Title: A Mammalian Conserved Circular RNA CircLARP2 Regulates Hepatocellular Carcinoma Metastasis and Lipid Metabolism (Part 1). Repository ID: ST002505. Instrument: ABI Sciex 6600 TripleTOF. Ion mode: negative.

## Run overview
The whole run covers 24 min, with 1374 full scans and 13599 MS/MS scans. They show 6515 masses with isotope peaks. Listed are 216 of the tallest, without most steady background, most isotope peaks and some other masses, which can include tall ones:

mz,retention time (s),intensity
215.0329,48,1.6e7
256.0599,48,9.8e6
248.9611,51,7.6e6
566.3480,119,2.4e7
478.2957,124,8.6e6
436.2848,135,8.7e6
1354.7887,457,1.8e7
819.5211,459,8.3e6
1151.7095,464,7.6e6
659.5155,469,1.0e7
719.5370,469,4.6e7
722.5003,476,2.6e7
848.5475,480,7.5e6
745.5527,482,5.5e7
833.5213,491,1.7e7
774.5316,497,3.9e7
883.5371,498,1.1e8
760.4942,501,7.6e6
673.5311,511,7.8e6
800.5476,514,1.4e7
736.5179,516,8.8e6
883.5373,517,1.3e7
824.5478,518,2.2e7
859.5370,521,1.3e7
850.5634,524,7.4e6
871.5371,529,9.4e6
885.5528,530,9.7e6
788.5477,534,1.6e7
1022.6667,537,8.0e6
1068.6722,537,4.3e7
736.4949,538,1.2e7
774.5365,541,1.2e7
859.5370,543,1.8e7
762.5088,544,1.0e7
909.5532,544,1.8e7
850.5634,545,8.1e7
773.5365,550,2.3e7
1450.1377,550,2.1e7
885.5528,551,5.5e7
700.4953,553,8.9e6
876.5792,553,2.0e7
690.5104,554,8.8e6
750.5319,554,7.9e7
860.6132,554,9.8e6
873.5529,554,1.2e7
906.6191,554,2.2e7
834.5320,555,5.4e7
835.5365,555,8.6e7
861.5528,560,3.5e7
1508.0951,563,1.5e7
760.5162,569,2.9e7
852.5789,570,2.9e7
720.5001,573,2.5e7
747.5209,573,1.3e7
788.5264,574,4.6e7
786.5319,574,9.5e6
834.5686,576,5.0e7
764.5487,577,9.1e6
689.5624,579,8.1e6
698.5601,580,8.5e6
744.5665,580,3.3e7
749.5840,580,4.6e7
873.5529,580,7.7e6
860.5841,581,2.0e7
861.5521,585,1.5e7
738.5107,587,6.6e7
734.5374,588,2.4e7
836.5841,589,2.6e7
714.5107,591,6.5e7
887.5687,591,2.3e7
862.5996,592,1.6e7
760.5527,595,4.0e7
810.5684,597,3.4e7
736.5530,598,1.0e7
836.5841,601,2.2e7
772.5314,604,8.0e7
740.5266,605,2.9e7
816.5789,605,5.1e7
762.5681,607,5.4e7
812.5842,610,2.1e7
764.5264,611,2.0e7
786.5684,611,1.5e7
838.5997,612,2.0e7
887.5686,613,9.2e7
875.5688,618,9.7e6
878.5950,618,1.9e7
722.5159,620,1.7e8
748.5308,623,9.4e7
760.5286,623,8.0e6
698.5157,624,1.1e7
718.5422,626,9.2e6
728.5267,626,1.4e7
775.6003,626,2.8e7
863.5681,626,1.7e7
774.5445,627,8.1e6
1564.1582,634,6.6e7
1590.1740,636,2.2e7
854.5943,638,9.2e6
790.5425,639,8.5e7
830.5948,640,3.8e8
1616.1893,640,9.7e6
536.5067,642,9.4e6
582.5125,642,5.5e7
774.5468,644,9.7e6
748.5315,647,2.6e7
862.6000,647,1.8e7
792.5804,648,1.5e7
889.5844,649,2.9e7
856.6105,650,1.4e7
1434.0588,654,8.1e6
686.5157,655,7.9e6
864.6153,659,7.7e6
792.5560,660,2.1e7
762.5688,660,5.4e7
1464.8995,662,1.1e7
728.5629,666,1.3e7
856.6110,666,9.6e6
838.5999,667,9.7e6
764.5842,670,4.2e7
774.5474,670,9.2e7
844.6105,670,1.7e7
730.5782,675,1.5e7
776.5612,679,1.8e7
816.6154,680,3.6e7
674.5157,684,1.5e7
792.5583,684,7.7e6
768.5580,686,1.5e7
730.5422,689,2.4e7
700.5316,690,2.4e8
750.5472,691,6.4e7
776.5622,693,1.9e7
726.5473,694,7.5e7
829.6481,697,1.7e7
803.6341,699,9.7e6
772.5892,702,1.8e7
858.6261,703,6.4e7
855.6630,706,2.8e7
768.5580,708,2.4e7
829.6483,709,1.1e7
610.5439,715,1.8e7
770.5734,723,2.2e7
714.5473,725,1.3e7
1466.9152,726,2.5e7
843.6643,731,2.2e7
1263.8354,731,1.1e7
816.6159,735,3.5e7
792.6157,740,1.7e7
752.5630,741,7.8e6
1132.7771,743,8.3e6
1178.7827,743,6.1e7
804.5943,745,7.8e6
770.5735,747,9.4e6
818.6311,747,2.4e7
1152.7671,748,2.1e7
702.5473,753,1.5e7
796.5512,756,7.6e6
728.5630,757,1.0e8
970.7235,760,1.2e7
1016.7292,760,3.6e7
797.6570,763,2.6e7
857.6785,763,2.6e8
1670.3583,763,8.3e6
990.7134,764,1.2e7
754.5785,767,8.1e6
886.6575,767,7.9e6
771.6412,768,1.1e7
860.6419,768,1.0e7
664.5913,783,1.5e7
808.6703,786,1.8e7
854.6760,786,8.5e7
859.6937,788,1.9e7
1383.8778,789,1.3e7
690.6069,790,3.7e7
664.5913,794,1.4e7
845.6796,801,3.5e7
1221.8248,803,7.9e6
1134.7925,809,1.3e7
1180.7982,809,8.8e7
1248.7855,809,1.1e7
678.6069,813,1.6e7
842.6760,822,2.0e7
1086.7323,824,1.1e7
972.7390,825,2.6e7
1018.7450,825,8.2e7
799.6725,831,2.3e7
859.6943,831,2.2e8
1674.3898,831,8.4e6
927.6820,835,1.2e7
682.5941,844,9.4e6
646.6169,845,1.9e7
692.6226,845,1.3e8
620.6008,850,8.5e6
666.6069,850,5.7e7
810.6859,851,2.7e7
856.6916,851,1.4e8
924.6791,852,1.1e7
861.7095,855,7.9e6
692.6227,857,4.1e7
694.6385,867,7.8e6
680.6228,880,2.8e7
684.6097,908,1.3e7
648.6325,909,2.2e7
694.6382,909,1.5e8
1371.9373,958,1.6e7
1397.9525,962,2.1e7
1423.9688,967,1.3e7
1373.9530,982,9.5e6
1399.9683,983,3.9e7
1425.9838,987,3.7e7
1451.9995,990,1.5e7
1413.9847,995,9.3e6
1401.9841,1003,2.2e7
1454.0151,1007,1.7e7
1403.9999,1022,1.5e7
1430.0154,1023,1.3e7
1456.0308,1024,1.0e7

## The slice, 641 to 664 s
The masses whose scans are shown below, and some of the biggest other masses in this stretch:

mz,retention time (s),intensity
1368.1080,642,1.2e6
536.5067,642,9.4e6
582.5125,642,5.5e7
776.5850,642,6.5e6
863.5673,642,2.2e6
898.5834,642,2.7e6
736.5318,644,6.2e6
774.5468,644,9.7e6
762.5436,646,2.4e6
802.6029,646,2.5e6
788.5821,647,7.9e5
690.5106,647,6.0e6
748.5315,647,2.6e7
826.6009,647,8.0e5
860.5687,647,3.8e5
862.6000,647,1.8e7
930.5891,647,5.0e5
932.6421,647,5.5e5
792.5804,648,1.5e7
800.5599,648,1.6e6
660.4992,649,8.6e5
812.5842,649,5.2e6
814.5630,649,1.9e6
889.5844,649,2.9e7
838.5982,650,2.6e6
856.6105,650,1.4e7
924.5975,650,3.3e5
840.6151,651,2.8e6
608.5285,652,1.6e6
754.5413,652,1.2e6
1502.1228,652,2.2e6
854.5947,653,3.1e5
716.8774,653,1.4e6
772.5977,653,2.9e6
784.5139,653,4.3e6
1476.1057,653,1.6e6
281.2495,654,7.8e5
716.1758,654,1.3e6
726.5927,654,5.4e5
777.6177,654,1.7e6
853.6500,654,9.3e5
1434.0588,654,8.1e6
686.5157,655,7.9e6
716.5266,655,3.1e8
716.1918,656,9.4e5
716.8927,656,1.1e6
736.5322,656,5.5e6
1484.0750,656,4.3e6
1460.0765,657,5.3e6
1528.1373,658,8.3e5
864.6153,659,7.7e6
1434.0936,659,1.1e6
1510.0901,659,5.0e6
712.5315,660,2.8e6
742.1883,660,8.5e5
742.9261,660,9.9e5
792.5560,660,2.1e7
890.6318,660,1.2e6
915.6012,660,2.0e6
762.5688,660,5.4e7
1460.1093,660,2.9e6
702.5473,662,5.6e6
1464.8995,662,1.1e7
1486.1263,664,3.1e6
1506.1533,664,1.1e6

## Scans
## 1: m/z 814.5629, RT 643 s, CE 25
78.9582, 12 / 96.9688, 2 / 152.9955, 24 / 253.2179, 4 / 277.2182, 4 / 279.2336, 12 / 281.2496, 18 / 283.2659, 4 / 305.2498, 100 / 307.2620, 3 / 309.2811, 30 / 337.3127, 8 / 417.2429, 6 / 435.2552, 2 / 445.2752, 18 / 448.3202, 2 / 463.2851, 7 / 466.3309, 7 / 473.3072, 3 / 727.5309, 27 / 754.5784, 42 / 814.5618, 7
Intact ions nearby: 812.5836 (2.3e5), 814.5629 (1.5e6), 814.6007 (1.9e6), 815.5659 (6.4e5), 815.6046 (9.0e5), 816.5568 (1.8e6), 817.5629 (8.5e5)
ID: Tentative composition C42H82NNaO10P-. This ion alone may not settle the call. (p = 0.84) The spectrum may be mixed.
Annotated peaks: 814.5618 = C42H82NNaO10P- precursor; 727.5309 = C41H76O8P-; 466.3309 = C23H49NO6P-; 463.2851 = C23H44O7P-; 445.2752 = C30H37O3-; 337.3127 = C22H41O2-; 309.2811 = C20H37O2-; 305.2498 = C20H33O2-; 283.2659 = C18H35O2-; 281.2496 = C18H33O2-; 279.2336 = C18H31O2-

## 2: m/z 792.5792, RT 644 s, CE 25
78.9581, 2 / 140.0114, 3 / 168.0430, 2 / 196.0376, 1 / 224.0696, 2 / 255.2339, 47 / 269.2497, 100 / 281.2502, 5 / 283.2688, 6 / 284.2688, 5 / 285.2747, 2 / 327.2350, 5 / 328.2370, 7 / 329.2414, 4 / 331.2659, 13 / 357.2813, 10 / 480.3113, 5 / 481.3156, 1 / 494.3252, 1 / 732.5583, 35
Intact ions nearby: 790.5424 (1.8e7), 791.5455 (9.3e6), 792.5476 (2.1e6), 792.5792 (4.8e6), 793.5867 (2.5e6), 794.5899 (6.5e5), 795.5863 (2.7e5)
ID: Level 3: PC 16:0_17:0 | C41H82NO8P | [M+HCOO]-. The spectrum gives chain length, not branching or attachment site.
Annotated peaks: 732.5583 = C40H79NO8P- (C2H4O2 lost); 480.3113 = C23H47NO7P-; 357.2813 = C24H37O2-; 331.2659 = C22H35O2-; 281.2502 = C18H33O2-; 269.2497 = C17H33O2-; 255.2339 = C16H31O2-

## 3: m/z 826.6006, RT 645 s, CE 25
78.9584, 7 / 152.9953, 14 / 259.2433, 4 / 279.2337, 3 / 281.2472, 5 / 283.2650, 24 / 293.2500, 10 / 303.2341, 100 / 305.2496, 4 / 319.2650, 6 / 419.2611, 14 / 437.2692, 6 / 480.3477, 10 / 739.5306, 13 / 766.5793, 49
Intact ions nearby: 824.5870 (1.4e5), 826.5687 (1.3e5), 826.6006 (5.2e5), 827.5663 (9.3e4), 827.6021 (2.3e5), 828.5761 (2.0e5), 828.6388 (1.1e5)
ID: Tentative composition C46H85NO9P-.
Annotated peaks: 766.5793 = C44H81NO7P- (C2H4O2 lost); 739.5306 = C42H76O8P- (C4H9NO lost); 480.3477 = C24H51NO6P-; 437.2692 = C21H42O7P-; 419.2611 = C28H35O3-; 319.2650 = C21H35O2-; 303.2341 = C20H31O2-; 293.2500 = C19H33O2-; 283.2650 = C18H35O2-; 152.9953 = C3H6O5P-; 78.9584 = O3P-

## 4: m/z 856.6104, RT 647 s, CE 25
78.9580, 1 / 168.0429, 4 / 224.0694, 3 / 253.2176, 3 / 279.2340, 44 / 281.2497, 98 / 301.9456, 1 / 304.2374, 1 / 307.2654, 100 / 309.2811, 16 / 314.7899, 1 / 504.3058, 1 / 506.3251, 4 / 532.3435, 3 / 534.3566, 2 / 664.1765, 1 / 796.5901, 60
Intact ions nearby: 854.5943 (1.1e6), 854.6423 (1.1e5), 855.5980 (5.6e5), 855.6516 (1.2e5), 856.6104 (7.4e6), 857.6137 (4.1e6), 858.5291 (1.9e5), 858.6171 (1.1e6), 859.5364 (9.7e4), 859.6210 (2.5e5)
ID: The fragments point to phosphatidylcholine: PC 18:1_20:2, C46H86NO8P, [M+HCOO]-.
Annotated peaks: 796.5901 = C45H83NO8P- (C2H4O2 lost); 309.2811 = C20H37O2-; 307.2654 = C20H35O2-; 281.2497 = C18H33O2-; 279.2340 = C18H31O2-; 168.0429 = C4H11NO4P-

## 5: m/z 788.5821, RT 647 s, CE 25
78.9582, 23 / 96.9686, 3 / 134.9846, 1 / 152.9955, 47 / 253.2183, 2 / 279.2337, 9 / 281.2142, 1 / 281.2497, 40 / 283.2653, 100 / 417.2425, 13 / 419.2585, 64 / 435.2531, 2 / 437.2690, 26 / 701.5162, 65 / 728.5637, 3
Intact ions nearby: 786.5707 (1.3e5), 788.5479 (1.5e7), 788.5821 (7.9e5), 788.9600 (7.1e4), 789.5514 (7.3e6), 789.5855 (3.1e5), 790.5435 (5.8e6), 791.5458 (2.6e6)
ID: Tentative composition C43H83NO9P-. (p = 0.82) Likely class: Glycerophospholipids. The spectrum may be mixed.
Annotated peaks: 701.5162 = C39H74O8P- (C4H9NO lost); 437.2690 = C21H42O7P-; 419.2585 = C21H40O6P-; 417.2425 = C21H38O6P-; 283.2653 = C18H35O2-; 281.2497 = C18H33O2-; 279.2337 = C18H31O2-; 152.9955 = C3H6O5P-

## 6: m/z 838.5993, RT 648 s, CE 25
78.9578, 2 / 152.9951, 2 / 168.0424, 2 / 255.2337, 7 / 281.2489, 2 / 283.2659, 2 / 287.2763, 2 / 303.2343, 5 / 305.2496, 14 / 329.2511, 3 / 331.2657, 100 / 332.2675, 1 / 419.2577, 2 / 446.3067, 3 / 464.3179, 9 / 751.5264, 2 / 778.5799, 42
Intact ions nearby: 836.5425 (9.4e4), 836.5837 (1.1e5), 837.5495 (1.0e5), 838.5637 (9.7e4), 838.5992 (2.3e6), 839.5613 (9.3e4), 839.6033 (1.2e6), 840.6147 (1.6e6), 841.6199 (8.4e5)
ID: Ion C47H85NO9P-, likely [M+HCOO]- of C46H84NO7P; structure open. (p = 0.82). Likely class: Glycerophospholipids.
Annotated peaks: 778.5799 = C45H81NO7P- (C2H4O2 lost); 331.2657 = C22H35O2-; 305.2496 = C20H33O2-; 303.2343 = C20H31O2-; 255.2337 = C16H31O2-

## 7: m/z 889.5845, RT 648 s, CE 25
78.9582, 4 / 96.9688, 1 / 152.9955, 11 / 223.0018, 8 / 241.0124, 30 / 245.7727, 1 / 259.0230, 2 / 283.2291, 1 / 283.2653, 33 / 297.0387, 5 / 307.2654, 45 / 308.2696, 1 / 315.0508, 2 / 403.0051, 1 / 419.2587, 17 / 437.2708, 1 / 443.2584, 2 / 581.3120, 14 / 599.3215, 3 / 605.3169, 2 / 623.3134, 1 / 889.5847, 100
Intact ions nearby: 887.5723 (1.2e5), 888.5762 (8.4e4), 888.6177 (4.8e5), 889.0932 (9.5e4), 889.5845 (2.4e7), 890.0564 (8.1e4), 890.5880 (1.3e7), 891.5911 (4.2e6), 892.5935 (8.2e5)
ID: The fragments point to phosphatidylinositol: PI 18:0_20:2, C47H87O13P, [M-H]-.
Annotated peaks: 889.5847 = C47H86O13P- precursor; 599.3215 = C27H52O12P-; 581.3120 = C27H50O11P-; 443.2584 = C23H40O6P-; 419.2587 = C21H40O6P-; 307.2654 = C20H35O2-; 297.0387 = C9H14O9P-; 283.2653 = C18H35O2-; 259.0230 = C6H12O9P-; 241.0124 = C6H10O8P-; 223.0018 = C6H8O7P-; 152.9955 = C3H6O5P-

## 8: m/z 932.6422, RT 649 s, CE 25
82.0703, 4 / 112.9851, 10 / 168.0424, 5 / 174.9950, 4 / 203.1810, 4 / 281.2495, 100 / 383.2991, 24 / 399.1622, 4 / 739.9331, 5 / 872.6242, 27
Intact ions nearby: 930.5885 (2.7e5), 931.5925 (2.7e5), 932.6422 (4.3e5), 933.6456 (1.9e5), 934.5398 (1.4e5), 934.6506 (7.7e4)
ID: Ion C53H91NO10P-, likely [M+HCOO]- of C52H90NO8P; structure open. (p = 0.99). Likely class: Glycerophospholipids.
Annotated peaks: 281.2495 = C18H33O2-

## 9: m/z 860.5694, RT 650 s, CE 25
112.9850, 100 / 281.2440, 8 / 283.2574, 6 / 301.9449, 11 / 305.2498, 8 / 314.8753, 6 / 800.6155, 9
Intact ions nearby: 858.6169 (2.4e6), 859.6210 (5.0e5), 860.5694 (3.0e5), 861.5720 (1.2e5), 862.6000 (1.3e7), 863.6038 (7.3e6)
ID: Elutes with scan 2, and together they fit one molecule, C41H82NO8P, as [M+HCOO]- there and [M+HCOO+HCOONa]- here. From this scan alone: Tentative composition C45H83NO12P-. This ion alone may not settle the call. Much of the strong signal is not assigned to this ion.

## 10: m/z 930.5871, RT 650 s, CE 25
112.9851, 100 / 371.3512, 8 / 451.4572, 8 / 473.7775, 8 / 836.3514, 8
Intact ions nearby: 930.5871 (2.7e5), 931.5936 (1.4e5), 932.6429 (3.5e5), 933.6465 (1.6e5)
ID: Tentative composition C52H85NO11P-. A better scan would help confirm this. Much of the strong signal is not assigned to this ion.

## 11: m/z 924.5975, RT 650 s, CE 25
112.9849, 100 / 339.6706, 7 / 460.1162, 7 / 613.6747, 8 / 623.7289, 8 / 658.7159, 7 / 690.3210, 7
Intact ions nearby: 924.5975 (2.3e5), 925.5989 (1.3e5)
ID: Appears at about the same time as scan 4, and together they fit one molecule, C46H86NO8P, as [M+HCOO]- there and [M+HCOO+HCOONa]- here. That would make the ion C48H88NNaO12P-.

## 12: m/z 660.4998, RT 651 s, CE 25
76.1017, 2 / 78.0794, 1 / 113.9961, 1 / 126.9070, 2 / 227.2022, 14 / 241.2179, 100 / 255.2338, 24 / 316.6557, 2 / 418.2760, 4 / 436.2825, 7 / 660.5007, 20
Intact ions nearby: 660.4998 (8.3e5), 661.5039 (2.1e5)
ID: Ion C36H71NO7P-, likely [M-H]- of C36H72NO7P; structure open. (p = 0.99). Likely class: Glycerophospholipids.
Annotated peaks: 660.5007 = C36H71NO7P- precursor; 255.2338 = C16H31O2-; 241.2179 = C15H29O2-; 227.2022 = C14H27O2-

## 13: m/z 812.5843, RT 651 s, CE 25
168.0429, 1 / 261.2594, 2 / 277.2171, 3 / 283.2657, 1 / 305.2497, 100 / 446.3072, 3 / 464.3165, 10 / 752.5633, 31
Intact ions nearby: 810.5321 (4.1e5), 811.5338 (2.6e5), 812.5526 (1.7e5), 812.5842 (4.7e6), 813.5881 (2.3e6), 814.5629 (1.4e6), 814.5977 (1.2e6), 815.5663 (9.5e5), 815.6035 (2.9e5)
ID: Ion C45H83NO9P-, likely [M+HCOO]- of C44H82NO7P; structure open. (p = 0.97). Likely class: Glycerophospholipids.
Annotated peaks: 752.5633 = C43H79NO7P- (C2H4O2 lost); 464.3165 = C23H47NO6P-; 305.2497 = C20H33O2-

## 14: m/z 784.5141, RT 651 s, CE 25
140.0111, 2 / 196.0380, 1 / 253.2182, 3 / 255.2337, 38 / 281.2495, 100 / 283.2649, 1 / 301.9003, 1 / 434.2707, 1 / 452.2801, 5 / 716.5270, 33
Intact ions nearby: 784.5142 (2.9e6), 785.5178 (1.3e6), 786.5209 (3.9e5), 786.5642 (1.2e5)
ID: Likely the lipid PE 34:1 (C39H76NO8P, [M-H+HCOONa]-). This ion alone may not settle the call. (p = 0.87).
Annotated peaks: 716.5270 = C39H75NO8P- (CHNaO2 lost); 452.2801 = C21H43NO7P-; 281.2495 = C18H33O2-; 255.2337 = C16H31O2-

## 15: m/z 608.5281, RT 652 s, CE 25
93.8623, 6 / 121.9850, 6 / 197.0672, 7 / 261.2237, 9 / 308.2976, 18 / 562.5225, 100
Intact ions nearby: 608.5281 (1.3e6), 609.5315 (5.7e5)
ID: Ion formula C37H70NO5-; adduct and structure open. (p = 1.00). Likely class: Fatty Acyls.
Annotated peaks: 562.5225 = C36H68NO3- (CH2O2 lost); 308.2976 = C20H38NO-; 261.2237 = C18H29O-

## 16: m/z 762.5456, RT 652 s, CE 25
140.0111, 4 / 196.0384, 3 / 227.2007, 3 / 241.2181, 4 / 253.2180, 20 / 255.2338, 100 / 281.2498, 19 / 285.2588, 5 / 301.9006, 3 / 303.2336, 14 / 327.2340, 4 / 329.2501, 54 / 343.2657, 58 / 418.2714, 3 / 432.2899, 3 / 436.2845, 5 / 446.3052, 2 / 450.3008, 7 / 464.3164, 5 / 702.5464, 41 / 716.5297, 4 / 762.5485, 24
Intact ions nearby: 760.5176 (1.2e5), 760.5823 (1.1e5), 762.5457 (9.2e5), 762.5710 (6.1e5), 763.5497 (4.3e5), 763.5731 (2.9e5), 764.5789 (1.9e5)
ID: Tentative composition C44H77NO7P-. (p = 0.66).
Annotated peaks: 762.5485 = C44H77NO7P- precursor; 464.3164 = C23H47NO6P-; 450.3008 = C22H45NO6P-; 436.2845 = C21H43NO6P-; 343.2657 = C23H35O2-; 329.2501 = C22H33O2-; 303.2336 = C20H31O2-; 285.2588 = C21H33-; 281.2498 = C18H33O2-; 255.2338 = C16H31O2-; 253.2180 = C16H29O2-

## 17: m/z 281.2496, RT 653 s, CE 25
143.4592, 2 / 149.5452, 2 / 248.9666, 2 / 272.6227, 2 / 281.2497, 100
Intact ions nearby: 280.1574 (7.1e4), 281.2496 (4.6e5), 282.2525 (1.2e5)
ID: Ion formula C18H33O2-; adduct and structure open. A better scan would help confirm this.

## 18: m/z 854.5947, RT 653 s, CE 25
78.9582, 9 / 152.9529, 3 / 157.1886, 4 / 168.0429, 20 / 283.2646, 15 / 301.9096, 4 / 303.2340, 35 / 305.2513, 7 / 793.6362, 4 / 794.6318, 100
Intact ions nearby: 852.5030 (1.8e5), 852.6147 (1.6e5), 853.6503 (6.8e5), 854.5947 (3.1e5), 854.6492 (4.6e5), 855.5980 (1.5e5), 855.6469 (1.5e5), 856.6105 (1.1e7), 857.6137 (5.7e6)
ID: Ion formula C47H85NO10P-; adduct and structure open. A better scan would help confirm this. Much of the strong signal is not assigned to this ion. The spectrum may be mixed.

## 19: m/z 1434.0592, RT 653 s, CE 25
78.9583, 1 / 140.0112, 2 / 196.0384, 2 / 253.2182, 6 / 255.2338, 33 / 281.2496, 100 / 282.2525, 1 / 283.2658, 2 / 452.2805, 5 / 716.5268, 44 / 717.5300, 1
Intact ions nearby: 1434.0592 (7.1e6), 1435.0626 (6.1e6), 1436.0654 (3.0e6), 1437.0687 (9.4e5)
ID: Elutes with scan 14, and the two masses fit one molecule, C39H76NO8P, as [M-H+HCOONa]- there and [2M-H]- here. So this ion is probably C78H151N2O16P2-.
Annotated peaks: 452.2805 = C21H43NO7P-; 281.2496 = C18H33O2-; 255.2338 = C16H31O2-; 253.2182 = C16H29O2-

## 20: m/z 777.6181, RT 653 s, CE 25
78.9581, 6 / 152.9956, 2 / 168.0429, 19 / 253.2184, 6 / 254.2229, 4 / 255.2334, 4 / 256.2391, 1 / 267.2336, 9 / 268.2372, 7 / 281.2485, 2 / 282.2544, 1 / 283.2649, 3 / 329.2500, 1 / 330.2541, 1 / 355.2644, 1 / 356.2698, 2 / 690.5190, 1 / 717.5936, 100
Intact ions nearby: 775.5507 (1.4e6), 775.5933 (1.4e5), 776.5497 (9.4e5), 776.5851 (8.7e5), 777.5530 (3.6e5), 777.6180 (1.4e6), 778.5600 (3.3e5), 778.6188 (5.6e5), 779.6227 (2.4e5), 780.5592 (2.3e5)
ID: SM 36:0;O2, C41H85N2O6P, [M+HCOO]-; sphingomyelin by its class-specific fragments.
Annotated peaks: 717.5936 = C40H82N2O6P- (C2H4O2 lost); 267.2336 = C17H31O2-; 255.2334 = C16H31O2-; 253.2184 = C16H29O2-; 168.0429 = C4H11NO4P-

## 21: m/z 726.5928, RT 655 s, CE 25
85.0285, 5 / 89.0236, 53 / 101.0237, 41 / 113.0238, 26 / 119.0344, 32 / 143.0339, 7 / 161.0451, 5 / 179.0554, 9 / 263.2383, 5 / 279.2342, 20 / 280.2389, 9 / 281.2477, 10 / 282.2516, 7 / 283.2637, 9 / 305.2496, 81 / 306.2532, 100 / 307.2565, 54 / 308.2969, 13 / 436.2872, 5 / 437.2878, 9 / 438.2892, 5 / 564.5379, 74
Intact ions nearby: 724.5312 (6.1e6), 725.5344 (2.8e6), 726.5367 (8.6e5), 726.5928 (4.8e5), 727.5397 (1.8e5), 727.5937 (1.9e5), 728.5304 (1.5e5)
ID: Ion formula C42H80NO8-; adduct and structure open. The spectrum may be mixed.

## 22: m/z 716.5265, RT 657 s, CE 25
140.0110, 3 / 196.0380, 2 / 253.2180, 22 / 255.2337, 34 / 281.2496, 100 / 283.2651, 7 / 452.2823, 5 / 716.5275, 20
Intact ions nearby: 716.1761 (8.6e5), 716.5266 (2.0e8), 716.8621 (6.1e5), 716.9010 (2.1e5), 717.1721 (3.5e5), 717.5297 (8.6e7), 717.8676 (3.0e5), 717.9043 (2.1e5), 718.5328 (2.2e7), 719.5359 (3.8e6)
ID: Elutes with scan 14, and together they fit one molecule, C39H76NO8P, as [M-H+HCOONa]- there and [M-H]- here. The fragments point to phosphatidylethanolamine: PE 16:0_18:1, C39H76NO8P, [M-H]-.
Annotated peaks: 716.5275 = C39H75NO8P- precursor; 283.2651 = C18H35O2-; 281.2496 = C18H33O2-; 255.2337 = C16H31O2-; 253.2180 = C16H29O2-

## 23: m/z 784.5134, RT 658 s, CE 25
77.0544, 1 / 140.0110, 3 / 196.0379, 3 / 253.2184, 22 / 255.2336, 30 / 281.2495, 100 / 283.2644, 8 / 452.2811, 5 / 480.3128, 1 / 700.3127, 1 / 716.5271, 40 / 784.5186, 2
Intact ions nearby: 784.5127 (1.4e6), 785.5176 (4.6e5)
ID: Likely the lipid PE 34:1 (C39H76NO8P, [M-H+HCOONa]-). This ion alone may not settle the call. (p = 0.88).
Annotated peaks: 784.5186 = C40H76NNaO10P- precursor; 716.5271 = C39H75NO8P- (CHNaO2 lost); 283.2644 = C18H35O2-; 281.2495 = C18H33O2-; 255.2336 = C16H31O2-; 253.2184 = C16H29O2-

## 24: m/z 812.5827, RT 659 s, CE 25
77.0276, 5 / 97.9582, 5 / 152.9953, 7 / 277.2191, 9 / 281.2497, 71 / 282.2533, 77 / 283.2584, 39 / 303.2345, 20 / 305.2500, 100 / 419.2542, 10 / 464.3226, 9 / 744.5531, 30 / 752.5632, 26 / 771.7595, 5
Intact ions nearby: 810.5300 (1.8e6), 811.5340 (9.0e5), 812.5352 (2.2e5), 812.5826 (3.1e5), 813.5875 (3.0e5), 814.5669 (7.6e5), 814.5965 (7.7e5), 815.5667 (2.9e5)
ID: Ion C45H83NO9P-, likely [M+HCOO]- of C44H82NO7P; structure open. (p = 0.84). Likely class: Glycerophospholipids. A better scan would help confirm this.
Annotated peaks: 752.5632 = C43H79NO7P- (C2H4O2 lost); 305.2500 = C20H33O2-; 303.2345 = C20H31O2-; 281.2497 = C18H33O2-; 277.2191 = C18H29O2-; 152.9953 = C3H6O5P-

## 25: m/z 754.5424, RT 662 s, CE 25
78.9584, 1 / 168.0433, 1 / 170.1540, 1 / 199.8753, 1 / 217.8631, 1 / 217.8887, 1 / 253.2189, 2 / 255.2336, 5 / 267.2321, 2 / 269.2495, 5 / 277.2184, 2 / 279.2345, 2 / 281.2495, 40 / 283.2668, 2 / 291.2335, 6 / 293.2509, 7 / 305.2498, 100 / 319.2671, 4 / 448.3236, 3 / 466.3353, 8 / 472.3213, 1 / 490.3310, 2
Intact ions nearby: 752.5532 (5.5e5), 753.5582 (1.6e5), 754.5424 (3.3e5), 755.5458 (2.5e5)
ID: Tentative composition C42H77NO8P-.
Annotated peaks: 305.2498 = C20H33O2-; 291.2335 = C19H31O2-; 281.2495 = C18H33O2-; 269.2495 = C17H33O2-; 255.2336 = C16H31O2-

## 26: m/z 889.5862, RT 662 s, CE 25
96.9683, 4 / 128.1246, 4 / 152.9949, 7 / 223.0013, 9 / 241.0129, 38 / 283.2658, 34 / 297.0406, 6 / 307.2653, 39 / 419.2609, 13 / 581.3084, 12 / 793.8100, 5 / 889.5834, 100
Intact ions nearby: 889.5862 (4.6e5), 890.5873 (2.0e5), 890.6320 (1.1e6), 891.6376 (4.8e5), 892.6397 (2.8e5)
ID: Lipid: PI 18:0_20:2 (C47H87O13P, [M-H]-).
Annotated peaks: 889.5834 = C47H86O13P- precursor; 419.2609 = C28H35O3-; 307.2653 = C20H35O2-; 297.0406 = C16H9O6-; 283.2658 = C18H35O2-; 241.0129 = C6H10O8P-; 223.0013 = C6H8O7P-

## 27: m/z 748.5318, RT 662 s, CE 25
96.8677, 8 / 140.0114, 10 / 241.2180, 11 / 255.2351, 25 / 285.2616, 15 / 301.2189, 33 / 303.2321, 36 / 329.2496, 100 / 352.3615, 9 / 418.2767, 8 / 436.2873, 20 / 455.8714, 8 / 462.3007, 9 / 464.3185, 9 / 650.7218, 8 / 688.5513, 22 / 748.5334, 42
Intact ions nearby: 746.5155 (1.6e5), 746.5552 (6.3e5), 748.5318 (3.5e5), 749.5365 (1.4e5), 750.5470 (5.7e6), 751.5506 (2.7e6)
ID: A weak lead: PE O-38:6, C43H76NO7P, [M-H]-. The call may need more than this one scan. (p = 0.65).
Annotated peaks: 748.5334 = C43H75NO7P- precursor; 462.3007 = C23H45NO6P-; 329.2496 = C22H33O2-; 301.2189 = C20H29O2-; 241.2180 = C15H29O2-; 140.0114 = C2H7NO4P-

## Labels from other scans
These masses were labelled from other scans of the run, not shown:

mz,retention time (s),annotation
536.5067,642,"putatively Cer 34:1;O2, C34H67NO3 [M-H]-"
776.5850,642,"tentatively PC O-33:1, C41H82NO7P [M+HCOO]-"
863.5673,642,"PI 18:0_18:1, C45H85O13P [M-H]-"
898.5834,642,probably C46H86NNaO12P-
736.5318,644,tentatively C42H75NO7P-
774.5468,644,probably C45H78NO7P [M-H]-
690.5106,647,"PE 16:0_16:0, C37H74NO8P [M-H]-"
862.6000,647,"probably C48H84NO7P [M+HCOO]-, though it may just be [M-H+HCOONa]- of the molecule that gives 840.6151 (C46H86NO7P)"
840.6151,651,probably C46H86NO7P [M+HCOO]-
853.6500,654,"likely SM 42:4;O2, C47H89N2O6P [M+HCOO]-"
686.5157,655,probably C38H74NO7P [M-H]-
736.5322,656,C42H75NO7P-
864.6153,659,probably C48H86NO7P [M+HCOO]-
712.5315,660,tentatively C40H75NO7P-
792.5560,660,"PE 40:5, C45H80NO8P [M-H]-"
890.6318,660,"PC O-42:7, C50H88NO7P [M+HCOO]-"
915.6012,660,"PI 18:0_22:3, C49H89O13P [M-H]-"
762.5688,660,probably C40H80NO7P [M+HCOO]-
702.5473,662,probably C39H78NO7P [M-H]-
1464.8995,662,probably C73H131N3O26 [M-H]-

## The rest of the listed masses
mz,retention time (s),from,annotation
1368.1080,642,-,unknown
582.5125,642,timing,probably [M+HCOO]- of the molecule that gives 536.5067 (putatively Cer 34:1;O2)
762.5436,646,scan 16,tentatively C44H77NO7P-
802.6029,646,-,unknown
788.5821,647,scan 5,tentatively C43H83NO9P- (the spectrum may be mixed)
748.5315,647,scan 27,"tentatively PE O-38:6, C43H76NO7P [M-H]-"
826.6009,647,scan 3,tentatively C46H85NO9P-
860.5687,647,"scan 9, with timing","tentatively C45H83NO12P- (the spectrum may be mixed), though it may just be [M+HCOO+HCOONa]- of the molecule that gives 792.5804 (PC 16:0_17:0)"
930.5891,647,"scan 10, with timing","tentatively C52H85NO11P- (the spectrum may be mixed), though it may just be [M+HCOO+HCOONa]- of the molecule that gives 862.6000 (C48H84NO7P)"
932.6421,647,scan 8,probably C52H90NO8P [M+HCOO]-
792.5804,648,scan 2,"PC 16:0_17:0, C41H82NO8P [M+HCOO]-"
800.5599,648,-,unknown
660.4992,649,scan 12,probably C36H72NO7P [M-H]-
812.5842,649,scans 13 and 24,probably C44H82NO7P [M+HCOO]-
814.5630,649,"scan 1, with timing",probably [M-H+HCOONa]- of the molecule that gives 792.5804 (PC 16:0_17:0)
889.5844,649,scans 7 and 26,"PI 18:0_20:2, C47H87O13P [M-H]-"
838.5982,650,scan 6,probably C46H84NO7P [M+HCOO]-
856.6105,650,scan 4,"PC 18:1_20:2, C46H86NO8P [M+HCOO]-"
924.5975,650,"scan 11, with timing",probably [M+HCOO+HCOONa]- of the molecule that gives 856.6105 (PC 18:1_20:2)
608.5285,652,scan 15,C37H70NO5-
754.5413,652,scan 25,tentatively C42H77NO8P-
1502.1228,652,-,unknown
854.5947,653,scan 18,probably C47H85NO10P- (the spectrum may be mixed)
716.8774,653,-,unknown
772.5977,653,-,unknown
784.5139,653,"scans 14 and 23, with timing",probably [M-H+HCOONa]- of the molecule that gives 716.5266 (PE 16:0_18:1)
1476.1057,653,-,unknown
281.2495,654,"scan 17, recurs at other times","probably C18H33O2- (perhaps background, or a peak's tail)"
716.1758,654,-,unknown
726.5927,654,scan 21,probably C42H80NO8- (the spectrum may be mixed)
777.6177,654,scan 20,"SM 36:0;O2, C41H85N2O6P [M+HCOO]-"
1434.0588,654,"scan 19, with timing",probably [2M-H]- of the molecule that gives 716.5266 (PE 16:0_18:1)
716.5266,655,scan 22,"PE 16:0_18:1, C39H76NO8P [M-H]-"
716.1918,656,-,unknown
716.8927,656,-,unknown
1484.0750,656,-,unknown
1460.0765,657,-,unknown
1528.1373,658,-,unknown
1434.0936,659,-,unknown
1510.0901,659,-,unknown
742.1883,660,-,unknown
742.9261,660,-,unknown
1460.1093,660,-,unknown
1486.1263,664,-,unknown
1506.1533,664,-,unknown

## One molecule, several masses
- At 642 s, 2 masses probably come from one molecule, putatively Cer 34:1;O2 (C34H67NO3): 536.5067 [M-H]- and 582.5125 [M+HCOO]-.
- At 648 s, 2 masses probably come from one molecule, PC 16:0_17:0 (C41H82NO8P): 792.5804 [M+HCOO]- and 814.5630 [M-H+HCOONa]-.
- At 650 s, 2 masses probably come from one molecule, PC 18:1_20:2 (C46H86NO8P): 856.6105 [M+HCOO]- and 924.5975 [M+HCOO+HCOONa]-.
- At 655 s, 3 masses probably come from one molecule, PE 16:0_18:1 (C39H76NO8P): 716.5266 [M-H]-, 784.5139 [M-H+HCOONa]- and 1434.0588 [2M-H]-.